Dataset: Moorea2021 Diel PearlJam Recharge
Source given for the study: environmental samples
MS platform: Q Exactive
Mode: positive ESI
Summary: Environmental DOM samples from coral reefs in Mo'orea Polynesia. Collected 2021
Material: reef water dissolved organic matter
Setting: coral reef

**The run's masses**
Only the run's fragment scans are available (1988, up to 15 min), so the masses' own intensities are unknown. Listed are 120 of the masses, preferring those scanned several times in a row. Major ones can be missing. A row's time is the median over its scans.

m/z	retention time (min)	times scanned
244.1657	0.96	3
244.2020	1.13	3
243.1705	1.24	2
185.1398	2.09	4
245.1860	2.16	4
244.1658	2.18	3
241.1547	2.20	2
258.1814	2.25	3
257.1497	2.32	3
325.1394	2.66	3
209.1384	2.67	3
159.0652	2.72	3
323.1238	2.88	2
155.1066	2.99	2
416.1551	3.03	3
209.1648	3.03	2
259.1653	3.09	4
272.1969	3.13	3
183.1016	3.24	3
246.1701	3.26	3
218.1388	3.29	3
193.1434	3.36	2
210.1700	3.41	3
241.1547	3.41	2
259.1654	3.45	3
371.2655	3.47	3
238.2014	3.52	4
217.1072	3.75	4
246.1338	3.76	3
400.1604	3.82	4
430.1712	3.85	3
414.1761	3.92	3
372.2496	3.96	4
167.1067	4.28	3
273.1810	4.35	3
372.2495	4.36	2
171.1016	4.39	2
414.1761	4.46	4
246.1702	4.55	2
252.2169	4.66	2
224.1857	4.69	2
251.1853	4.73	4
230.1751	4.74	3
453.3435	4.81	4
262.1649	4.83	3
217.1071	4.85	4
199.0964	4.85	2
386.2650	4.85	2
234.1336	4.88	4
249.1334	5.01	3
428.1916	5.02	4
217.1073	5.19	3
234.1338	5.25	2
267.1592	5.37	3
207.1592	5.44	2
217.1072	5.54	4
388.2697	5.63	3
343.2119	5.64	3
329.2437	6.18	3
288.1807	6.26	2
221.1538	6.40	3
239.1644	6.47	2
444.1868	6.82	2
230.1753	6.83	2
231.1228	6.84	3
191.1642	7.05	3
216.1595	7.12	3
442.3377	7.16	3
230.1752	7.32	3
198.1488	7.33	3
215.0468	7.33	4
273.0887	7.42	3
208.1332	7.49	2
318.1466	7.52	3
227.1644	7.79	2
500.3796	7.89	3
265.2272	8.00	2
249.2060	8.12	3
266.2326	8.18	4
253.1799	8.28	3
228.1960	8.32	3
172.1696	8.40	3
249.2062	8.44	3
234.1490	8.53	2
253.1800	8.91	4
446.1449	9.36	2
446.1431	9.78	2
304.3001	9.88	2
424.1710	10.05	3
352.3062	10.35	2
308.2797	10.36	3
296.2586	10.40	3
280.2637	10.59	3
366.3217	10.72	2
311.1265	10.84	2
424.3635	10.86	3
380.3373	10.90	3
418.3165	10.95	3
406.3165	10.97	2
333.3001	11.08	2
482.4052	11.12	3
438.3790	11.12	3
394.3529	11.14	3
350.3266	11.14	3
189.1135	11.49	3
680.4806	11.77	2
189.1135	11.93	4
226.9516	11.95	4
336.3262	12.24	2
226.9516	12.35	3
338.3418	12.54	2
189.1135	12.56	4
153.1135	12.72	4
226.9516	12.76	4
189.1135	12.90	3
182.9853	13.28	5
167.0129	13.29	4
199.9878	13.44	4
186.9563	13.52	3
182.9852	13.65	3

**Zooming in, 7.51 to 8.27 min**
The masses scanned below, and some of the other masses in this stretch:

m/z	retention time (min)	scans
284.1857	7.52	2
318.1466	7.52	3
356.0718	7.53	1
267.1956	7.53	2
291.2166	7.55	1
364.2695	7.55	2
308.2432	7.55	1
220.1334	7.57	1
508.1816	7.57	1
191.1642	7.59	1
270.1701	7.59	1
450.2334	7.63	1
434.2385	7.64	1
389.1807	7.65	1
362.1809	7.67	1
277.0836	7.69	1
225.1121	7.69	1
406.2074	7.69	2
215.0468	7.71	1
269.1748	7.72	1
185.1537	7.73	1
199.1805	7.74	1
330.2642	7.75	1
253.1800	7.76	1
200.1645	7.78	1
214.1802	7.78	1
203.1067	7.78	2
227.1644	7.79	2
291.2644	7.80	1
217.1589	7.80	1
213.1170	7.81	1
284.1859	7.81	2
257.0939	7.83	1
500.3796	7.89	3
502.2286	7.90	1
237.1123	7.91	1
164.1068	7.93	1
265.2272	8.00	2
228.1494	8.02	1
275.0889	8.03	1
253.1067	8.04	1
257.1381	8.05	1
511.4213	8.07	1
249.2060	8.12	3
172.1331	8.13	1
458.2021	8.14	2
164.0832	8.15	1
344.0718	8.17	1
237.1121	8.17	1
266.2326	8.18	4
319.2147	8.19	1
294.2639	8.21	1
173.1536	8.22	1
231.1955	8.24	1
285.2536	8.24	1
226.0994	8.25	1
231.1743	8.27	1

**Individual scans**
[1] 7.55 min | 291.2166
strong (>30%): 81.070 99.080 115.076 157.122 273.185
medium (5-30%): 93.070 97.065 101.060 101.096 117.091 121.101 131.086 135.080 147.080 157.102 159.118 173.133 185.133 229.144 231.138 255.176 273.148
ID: Likely formula C15H30O5 ([M+H]+, ion C15H31O5+). Estimated probability 0.83.
Peak assignments:
  81.070 = C6H9+
  93.070 = C7H9+
  97.065 = C6H9O+
  99.080 = C6H11O+
  101.060 = C5H9O2+
  101.096 = C6H13O+
  115.076 = C6H11O2+
  117.091 = C6H13O2+
  121.101 = C9H13+
  131.086 = C10H11+
  135.080 = C9H11O+
  147.080 = C10H11O+
  157.122 = C9H17O2+
  159.118 = C12H15+
  173.133 = C13H17+
  229.144 = C12H21O4+

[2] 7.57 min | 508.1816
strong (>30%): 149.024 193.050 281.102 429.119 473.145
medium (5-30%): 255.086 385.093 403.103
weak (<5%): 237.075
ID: [M+NH4]+ of C24H26O11; a weak lead is O=C(OCCO)c1ccc(C(=O)OCCOC(=O)c2ccc(C(=O)OCCOCCO)cc2)cc1 or something close to it. Estimated probability 0.51.
Chance of each structure for C24H26O11 [M+NH4]+:
  O=C(OCCO)c1ccc(C(=O)OCCOC(=O)c2ccc(C(=O)OCCOCCO)cc2)cc1 0.14
  something else 0.86
Peak assignments:
  149.024 = C8H5O3+
  193.050 = C10H9O4+
  255.086 = C12H15O6+
  281.102 = C14H17O6+
  403.103 = C20H19O9+
  429.119 = C22H21O9+
  473.145 = C24H25O10+ (H2O + NH3 lost)

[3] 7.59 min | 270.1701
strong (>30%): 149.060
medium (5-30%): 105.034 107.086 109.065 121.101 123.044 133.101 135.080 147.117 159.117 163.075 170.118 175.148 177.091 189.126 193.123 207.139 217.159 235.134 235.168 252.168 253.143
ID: Likely formula C14H20O4 ([M+NH4]+, ion C14H24NO4+).

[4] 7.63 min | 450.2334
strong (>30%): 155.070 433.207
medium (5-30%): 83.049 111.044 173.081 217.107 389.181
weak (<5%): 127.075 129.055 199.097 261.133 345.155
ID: Likely 1,4,7,14,17,20-hexaoxacyclohexacosane-8,13,21,26-tetrone, O=C1CCCCC(=O)OCCOCCOC(=O)CCCCC(=O)OCCOCCO1 (C20H32O10, [M+NH4]+). Estimated probability 0.73. Class: Carboxylic acids and derivatives.
Chance of each structure for C20H32O10 [M+NH4]+:
  1,4,7,14,17,20-hexaoxacyclohexacosane-8,13,21,26-tetrone, O=C1CCCCC(=O)OCCOCCOC(=O)CCCCC(=O)OCCOCCO1 0.73
  something else 0.27
Peak assignments:
  83.049 = C5H7O+
  111.044 = C6H7O2+
  155.070 = C8H11O3+
  173.081 = C8H13O4+
  217.107 = C10H17O5+
  389.181 = C18H29O9+ (C2H7NO lost)
  433.207 = C20H33O10+ (NH3 lost)

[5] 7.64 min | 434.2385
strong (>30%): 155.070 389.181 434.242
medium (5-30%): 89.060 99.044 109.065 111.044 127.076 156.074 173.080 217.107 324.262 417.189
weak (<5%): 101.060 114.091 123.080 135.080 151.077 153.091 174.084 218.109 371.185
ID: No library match. Ranked ion formulas (unconfirmed): C20H36NO9+ 0.70. Assuming C20H36NO9+: fragment formulas: 389.181 C18H29O9+, 217.107 C10H17O5+, 173.080 C8H13O4+, 155.070 C8H11O3+, 153.091 C9H13O2+, 135.080 C9H11O+, 127.076 C7H11O2+, 123.080 C8H11O+, 111.044 C6H7O2+, 109.065 C7H9O+, 101.060 C5H9O2+, 99.044 C5H7O2+, 89.060 C4H9O2+. Neutral losses: C2H7N to 389.181.

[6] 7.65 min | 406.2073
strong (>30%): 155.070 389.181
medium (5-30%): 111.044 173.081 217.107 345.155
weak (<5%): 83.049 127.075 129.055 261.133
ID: [M+NH4]+ of C18H28O9; best candidate, uncertain: 1,4,7,14,17-pentaoxacyclotricosane-8,13,18,23-tetrone, O=C1CCCCC(=O)OCCOC(=O)CCCCC(=O)OCCOCCO1. Estimated probability 0.64. Class: Carboxylic acids and derivatives.
Chance of each structure for C18H28O9 [M+NH4]+:
  1,4,7,14,17-pentaoxacyclotricosane-8,13,18,23-tetrone, O=C1CCCCC(=O)OCCOC(=O)CCCCC(=O)OCCOCCO1 0.64
  something else 0.36
Peak assignments:
  111.044 = C6H7O2+
  155.070 = C8H11O3+
  173.081 = C8H13O4+
  217.107 = C10H17O5+
  261.133 = C12H21O6+
  345.155 = C16H25O8+ (C2H7NO lost)
  389.181 = C18H29O9+ (NH3 lost)

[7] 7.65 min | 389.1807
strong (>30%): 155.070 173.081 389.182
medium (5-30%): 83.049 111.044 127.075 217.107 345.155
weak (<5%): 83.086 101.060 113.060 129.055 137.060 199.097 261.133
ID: Appears at about the same time as scan 6, and the two masses fit one molecule, C18H28O9, as [M+NH4]+ there and [M+H]+ here. So this ion is probably C18H29O9+.
Peak assignments:
  83.049 = C5H7O+
  111.044 = C6H7O2+
  127.075 = C7H11O2+
  129.055 = C6H9O3+
  155.070 = C8H11O3+
  173.081 = C8H13O4+
  217.107 = C10H17O5+
  261.133 = C12H21O6+
  345.155 = C16H25O8+ (C2H4O lost)
  389.182 = precursor

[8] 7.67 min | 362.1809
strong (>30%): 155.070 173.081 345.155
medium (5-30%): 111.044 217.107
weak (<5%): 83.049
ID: [M+NH4]+ of C16H24O8; best candidate, uncertain: 1,4,11,14-tetraoxacycloicosane-5,10,15,20-tetrone, O=C1CCCCC(=O)OCCOC(=O)CCCCC(=O)OCCO1. Estimated probability 0.54.
Chance of each structure for C16H24O8 [M+NH4]+:
  1,4,11,14-tetraoxacycloicosane-5,10,15,20-tetrone, O=C1CCCCC(=O)OCCOC(=O)CCCCC(=O)OCCO1 0.54
  1,6,11,16-tetraoxacycloicosane-2,5,12,15-tetrone, O=C1CCC(=O)OCCCCOC(=O)CCC(=O)OCCCCO1 0.03
  something else 0.43
Peak assignments:
  111.044 = C6H7O2+
  155.070 = C8H11O3+
  173.081 = C8H13O4+
  217.107 = C10H17O5+
  345.155 = C16H25O8+ (NH3 lost)

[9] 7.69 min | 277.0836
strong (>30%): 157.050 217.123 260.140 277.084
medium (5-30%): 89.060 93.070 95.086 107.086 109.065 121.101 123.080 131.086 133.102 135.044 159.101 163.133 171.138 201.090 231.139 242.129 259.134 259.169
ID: Best ion formula, uncertain: C13H18KO4+. Another ion of the same compound would help confirm this. Estimated probability 0.60.
Peak assignments:
  89.060 = C4H9O2+
  93.070 = C7H9+
  95.086 = C7H11+
  107.086 = C8H11+
  109.065 = C7H9O+
  121.101 = C9H13+
  123.080 = C8H11O+
  131.086 = C10H11+
  133.102 = C10H13+
  135.044 = C8H7O2+
  157.050 = C7H9O4+
  159.101 = C8H15O3+
  277.084 = precursor

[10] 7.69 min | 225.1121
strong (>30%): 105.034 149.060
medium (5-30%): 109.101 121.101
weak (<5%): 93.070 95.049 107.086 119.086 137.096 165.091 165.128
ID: Likely formula C12H16O4 ([M+H]+, ion C12H17O4+). Estimated probability 0.98. Class: Benzene and substituted derivatives.
Chance of each structure for C12H16O4 [M+H]+:
  2-(2-methoxyethoxy)ethyl benzoate, COCCOCCOC(=O)c1ccccc1 0.48
  something else 0.52
Peak assignments:
  105.034 = C7H5O+
  109.101 = C8H13+
  121.101 = C9H13+
  149.060 = C9H9O2+ (C3H8O2 lost)

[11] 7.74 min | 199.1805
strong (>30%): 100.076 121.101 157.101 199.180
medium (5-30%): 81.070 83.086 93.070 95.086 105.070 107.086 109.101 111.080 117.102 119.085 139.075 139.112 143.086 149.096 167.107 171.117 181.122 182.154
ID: Likely formula C11H22N2O ([M+H]+, ion C11H23N2O+). Estimated probability 0.91.
Peak assignments:
  81.070 = C6H9+
  83.086 = C6H11+
  93.070 = C7H9+
  95.086 = C7H11+
  100.076 = C5H10NO+ (C6H13N lost)
  105.070 = C8H9+
  107.086 = C8H11+
  109.101 = C8H13+ (C3H10N2O lost)
  111.080 = C7H11O+ (C4H12N2 lost)
  117.102 = C5H13N2O+ (C6H10 lost)
  121.101 = C9H13+
  139.112 = C9H15O+ (C2H8N2 lost)
  182.154 = C11H20NO+ (NH3 lost)
  199.180 = precursor

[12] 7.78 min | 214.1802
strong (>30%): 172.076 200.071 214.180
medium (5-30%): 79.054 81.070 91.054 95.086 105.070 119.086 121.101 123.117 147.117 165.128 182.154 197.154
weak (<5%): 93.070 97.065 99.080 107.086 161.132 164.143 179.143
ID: Likely formula C12H23NO2 ([M+H]+, ion C12H24NO2+).

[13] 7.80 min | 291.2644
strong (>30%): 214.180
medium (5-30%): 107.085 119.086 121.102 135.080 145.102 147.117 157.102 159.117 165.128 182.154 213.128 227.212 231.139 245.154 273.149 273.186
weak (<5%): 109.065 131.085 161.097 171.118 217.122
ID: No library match. Ranked ion formulas (unconfirmed): C15H35N2O3+ 0.09.

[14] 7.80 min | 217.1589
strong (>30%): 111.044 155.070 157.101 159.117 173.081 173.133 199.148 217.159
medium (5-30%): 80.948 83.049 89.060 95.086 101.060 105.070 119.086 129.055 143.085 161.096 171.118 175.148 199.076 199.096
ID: Ion formula C15H21O+; adduct and structure open.

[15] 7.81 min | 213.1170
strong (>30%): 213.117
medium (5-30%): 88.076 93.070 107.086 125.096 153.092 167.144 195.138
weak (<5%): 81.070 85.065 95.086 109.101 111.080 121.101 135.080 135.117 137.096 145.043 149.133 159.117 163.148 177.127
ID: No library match. No confident formula. Fragments with one fitting formula: 167.144 C11H19O+, 159.117 C12H15+, 149.133 C11H17+, 137.096 C9H13O+, 135.117 C10H15+, 121.101 C9H13+, 109.101 C8H13+, 107.086 C8H11+, 95.086 C7H11+, 93.070 C7H9+, 81.070 C6H9+.

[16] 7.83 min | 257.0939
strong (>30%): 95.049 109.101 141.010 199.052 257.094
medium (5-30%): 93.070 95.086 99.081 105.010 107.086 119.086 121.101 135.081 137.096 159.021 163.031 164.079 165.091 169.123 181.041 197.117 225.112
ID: Best ion formula, uncertain: C14H18KO2+. Another ion of the same compound would help confirm this. Estimated probability 0.58.
Peak assignments:
  93.070 = C7H9+
  95.049 = C6H7O+
  95.086 = C7H11+
  99.081 = C6H11O+
  105.010 = C5H6K+
  107.086 = C8H11+
  109.101 = C8H13+
  119.086 = C9H11+
  121.101 = C9H13+
  135.081 = C9H11O+
  137.096 = C9H13O+
  141.010 = C8H6K+
  159.021 = C8H8KO+ (C6H10O lost)
  165.091 = C10H13O2+ (C4H5K lost)
  169.123 = C10H17O2+ (C4HK lost)
  181.041 = C11H10K+ (C3H8O2 lost)
  199.052 = C11H12KO+ (C3H6O lost)
  257.094 = precursor

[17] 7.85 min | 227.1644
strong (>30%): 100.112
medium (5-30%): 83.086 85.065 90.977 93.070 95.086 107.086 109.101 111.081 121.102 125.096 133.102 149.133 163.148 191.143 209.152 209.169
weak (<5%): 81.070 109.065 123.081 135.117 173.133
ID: Likely formula C13H22O3 ([M+H]+, ion C13H23O3+). Much of the strong signal is not assigned to this ion.

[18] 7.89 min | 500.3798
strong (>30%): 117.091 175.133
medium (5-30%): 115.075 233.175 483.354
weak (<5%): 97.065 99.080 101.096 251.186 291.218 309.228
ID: Likely PPG (8), CC(O)COC(C)COC(C)COC(C)COC(C)COC(C)COC(C)COC(C)CO (C24H50O9, [M+NH4]+). Estimated probability 0.77. Class: Organooxygen compounds.
Chance of each structure for C24H50O9 [M+NH4]+:
  PPG (8), CC(O)COC(C)COC(C)COC(C)COC(C)COC(C)COC(C)COC(C)CO 0.77
  OCCCOCCCOCCCOCCCOCCCOCCCOCCCOCCCO 0.05
  CC(O)COC(C)COC(C)COC(C)COCC(C)OCC(C)OCC(C)OCC(C)O 0.04
  something else 0.14
Peak assignments:
  99.080 = C6H11O+
  115.075 = C6H11O2+
  117.091 = C6H13O2+
  175.133 = C9H19O3+
  233.175 = C12H25O4+
  483.354 = C24H51O9+ (NH3 lost)

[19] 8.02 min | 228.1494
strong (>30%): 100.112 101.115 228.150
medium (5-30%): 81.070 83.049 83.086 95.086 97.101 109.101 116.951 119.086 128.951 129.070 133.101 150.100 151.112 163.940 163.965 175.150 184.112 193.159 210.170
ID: Best ion formula, uncertain: C14H18N3+. A better scan would help confirm this.

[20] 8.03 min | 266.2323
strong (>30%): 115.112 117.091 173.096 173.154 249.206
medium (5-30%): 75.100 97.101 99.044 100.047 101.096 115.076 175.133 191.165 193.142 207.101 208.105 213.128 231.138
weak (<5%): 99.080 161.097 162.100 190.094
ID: [M+NH4]+ of C13H28O4; best candidate, uncertain: Tri(propylene glycol) butyl ether, CCCCOCC(C)OCC(C)OCC(C)O. Estimated probability 0.66. Class: Organooxygen compounds.
Chance of each structure for C13H28O4 [M+NH4]+:
  Tri(propylene glycol) butyl ether, CCCCOCC(C)OCC(C)OCC(C)O 0.66
  3-[3-(3-butoxypropoxy)propoxy]propan-1-ol, CCCCOCCCOCCCOCCCO 0.08
  something else 0.26
Peak assignments:
  97.101 = C7H13+
  99.044 = C5H7O2+
  99.080 = C6H11O+
  101.096 = C6H13O+
  115.076 = C6H11O2+
  115.112 = C7H15O+
  117.091 = C6H13O2+
  173.154 = C10H21O2+
  191.165 = C10H23O3+ (C3H9NO lost)
  249.206 = C13H29O4+ (NH3 lost)

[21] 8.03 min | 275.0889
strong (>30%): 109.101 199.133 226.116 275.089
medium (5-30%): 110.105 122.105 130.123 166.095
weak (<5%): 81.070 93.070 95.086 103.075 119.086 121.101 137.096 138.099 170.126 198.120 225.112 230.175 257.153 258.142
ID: Ion formula C13H16NaO5+; adduct and structure open. Another ion of the same compound would help confirm this.

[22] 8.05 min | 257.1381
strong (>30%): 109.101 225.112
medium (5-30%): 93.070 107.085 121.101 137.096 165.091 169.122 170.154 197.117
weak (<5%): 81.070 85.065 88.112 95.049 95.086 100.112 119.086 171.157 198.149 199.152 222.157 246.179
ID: Likely formula C13H20O5 ([M+H]+, ion C13H21O5+). Estimated probability 0.96.
Peak assignments:
  93.070 = C7H9+
  107.085 = C8H11+
  109.101 = C8H13+
  119.086 = C9H11+
  121.101 = C9H13+
  137.096 = C9H13O+
  165.091 = C10H13O2+ (C3H8O3 lost)
  169.122 = C10H17O2+ (C3H4O3 lost)
  197.117 = C11H17O3+ (C2H4O2 lost)
  225.112 = C12H17O4+ (CH4O lost)

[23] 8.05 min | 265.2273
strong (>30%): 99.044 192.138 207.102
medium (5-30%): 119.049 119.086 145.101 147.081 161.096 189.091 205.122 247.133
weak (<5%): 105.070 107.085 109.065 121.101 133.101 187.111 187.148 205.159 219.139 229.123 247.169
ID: Best ion formula, uncertain: C16H29N2O+. The call may need more than this one scan. Much of the strong signal is not assigned to this ion.

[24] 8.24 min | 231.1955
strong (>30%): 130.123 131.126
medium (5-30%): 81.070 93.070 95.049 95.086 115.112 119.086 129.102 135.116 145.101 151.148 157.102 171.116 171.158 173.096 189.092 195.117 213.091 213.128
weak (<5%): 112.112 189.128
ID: Best ion formula, uncertain: C13H27O3+. Another ion of the same compound would help confirm this. Much of the strong signal is not assigned to this ion.

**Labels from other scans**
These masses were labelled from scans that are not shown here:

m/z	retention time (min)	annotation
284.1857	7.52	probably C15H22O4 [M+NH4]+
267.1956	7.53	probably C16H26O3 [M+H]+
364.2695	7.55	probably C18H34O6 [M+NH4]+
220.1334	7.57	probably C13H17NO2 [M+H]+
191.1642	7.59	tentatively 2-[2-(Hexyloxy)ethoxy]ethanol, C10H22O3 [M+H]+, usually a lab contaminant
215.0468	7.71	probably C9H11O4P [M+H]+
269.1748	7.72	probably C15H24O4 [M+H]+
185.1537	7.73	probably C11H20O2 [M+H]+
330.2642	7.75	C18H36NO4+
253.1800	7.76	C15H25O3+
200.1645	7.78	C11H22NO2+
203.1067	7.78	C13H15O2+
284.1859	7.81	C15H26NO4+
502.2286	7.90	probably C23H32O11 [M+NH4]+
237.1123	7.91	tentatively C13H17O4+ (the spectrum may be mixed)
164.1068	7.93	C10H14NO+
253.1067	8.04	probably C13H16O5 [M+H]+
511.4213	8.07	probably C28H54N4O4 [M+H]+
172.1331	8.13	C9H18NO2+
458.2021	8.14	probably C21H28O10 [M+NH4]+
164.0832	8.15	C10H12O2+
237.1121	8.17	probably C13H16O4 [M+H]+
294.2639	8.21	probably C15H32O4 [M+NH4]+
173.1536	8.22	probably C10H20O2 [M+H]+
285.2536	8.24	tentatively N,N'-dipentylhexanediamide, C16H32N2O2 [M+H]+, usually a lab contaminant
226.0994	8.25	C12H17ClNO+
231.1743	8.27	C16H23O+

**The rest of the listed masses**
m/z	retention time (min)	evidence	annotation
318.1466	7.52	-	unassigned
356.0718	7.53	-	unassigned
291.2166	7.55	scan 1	probably C15H30O5 [M+H]+
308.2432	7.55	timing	probably [M+NH4]+ of the molecule that gives 291.2166 (C15H30O5)
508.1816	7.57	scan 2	tentatively O=C(OCCO)c1ccc(C(=O)OCCOC(=O)c2ccc(C(=O)OCCOCCO)cc2)cc1 or an isomer, C24H26O11 [M+NH4]+, usually a lab contaminant
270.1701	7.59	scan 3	probably C14H20O4 [M+NH4]+
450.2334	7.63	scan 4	likely 1,4,7,14,17,20-hexaoxacyclohexacosane-8,13,21,26-tetrone, C20H32O10 [M+NH4]+, usually a lab contaminant
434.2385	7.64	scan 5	unassigned
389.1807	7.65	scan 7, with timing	probably [M+H]+ of the molecule that gives 406.2074 (C18H28O9), usually a lab contaminant
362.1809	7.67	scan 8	tentatively 1,4,11,14-tetraoxacycloicosane-5,10,15,20-tetrone, C16H24O8 [M+NH4]+, usually a lab contaminant
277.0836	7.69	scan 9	tentatively C13H18KO4+
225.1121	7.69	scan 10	probably C12H16O4 [M+H]+
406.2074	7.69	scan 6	tentatively 1,4,7,14,17-pentaoxacyclotricosane-8,13,18,23-tetrone, C18H28O9 [M+NH4]+, usually a lab contaminant
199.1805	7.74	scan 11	probably C11H22N2O [M+H]+
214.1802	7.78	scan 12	probably C12H23NO2 [M+H]+
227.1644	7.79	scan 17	probably C13H22O3 [M+H]+ (the spectrum may be mixed)
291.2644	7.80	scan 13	unassigned
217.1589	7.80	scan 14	probably C15H21O+
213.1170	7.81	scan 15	unassigned
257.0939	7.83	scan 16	tentatively C14H18KO2+
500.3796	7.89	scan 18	likely PPG (8), C24H50O9 [M+NH4]+, usually a lab contaminant
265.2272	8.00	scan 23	tentatively C16H29N2O+ (the spectrum may be mixed)
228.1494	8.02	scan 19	tentatively C14H18N3+
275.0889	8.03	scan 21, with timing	probably [M+Na]+ of the molecule that gives 253.1067 (C13H16O5)
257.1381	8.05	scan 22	probably C13H20O5 [M+H]+
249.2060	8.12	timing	probably [M+H]+ of the molecule that gives 266.2326 (tentatively Tri(propylene glycol) butyl ether), usually a lab contaminant
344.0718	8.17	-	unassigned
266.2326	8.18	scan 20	tentatively Tri(propylene glycol) butyl ether, C13H28O4 [M+NH4]+, usually a lab contaminant
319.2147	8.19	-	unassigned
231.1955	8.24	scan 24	tentatively C13H27O3+ (the spectrum may be mixed)

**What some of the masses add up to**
- At 7.55 min, 2 masses probably come from one molecule, C15H30O5: 291.2166 [M+H]+ and 308.2432 [M+NH4]+.
- At 7.69 min, 2 masses probably come from one molecule, tentatively 1,4,7,14,17-pentaoxacyclotricosane-8,13,18,23-tetrone (C18H28O9), usually a lab contaminant: 406.2074 [M+NH4]+ and 389.1807 [M+H]+.
- At 8.04 min, 2 masses probably come from one molecule, C13H16O5: 253.1067 [M+H]+ and 275.0889 [M+Na]+.
- At 8.18 min, 2 masses probably come from one molecule, tentatively Tri(propylene glycol) butyl ether (C13H28O4), usually a lab contaminant: 266.2326 [M+NH4]+ and 249.2060 [M+H]+.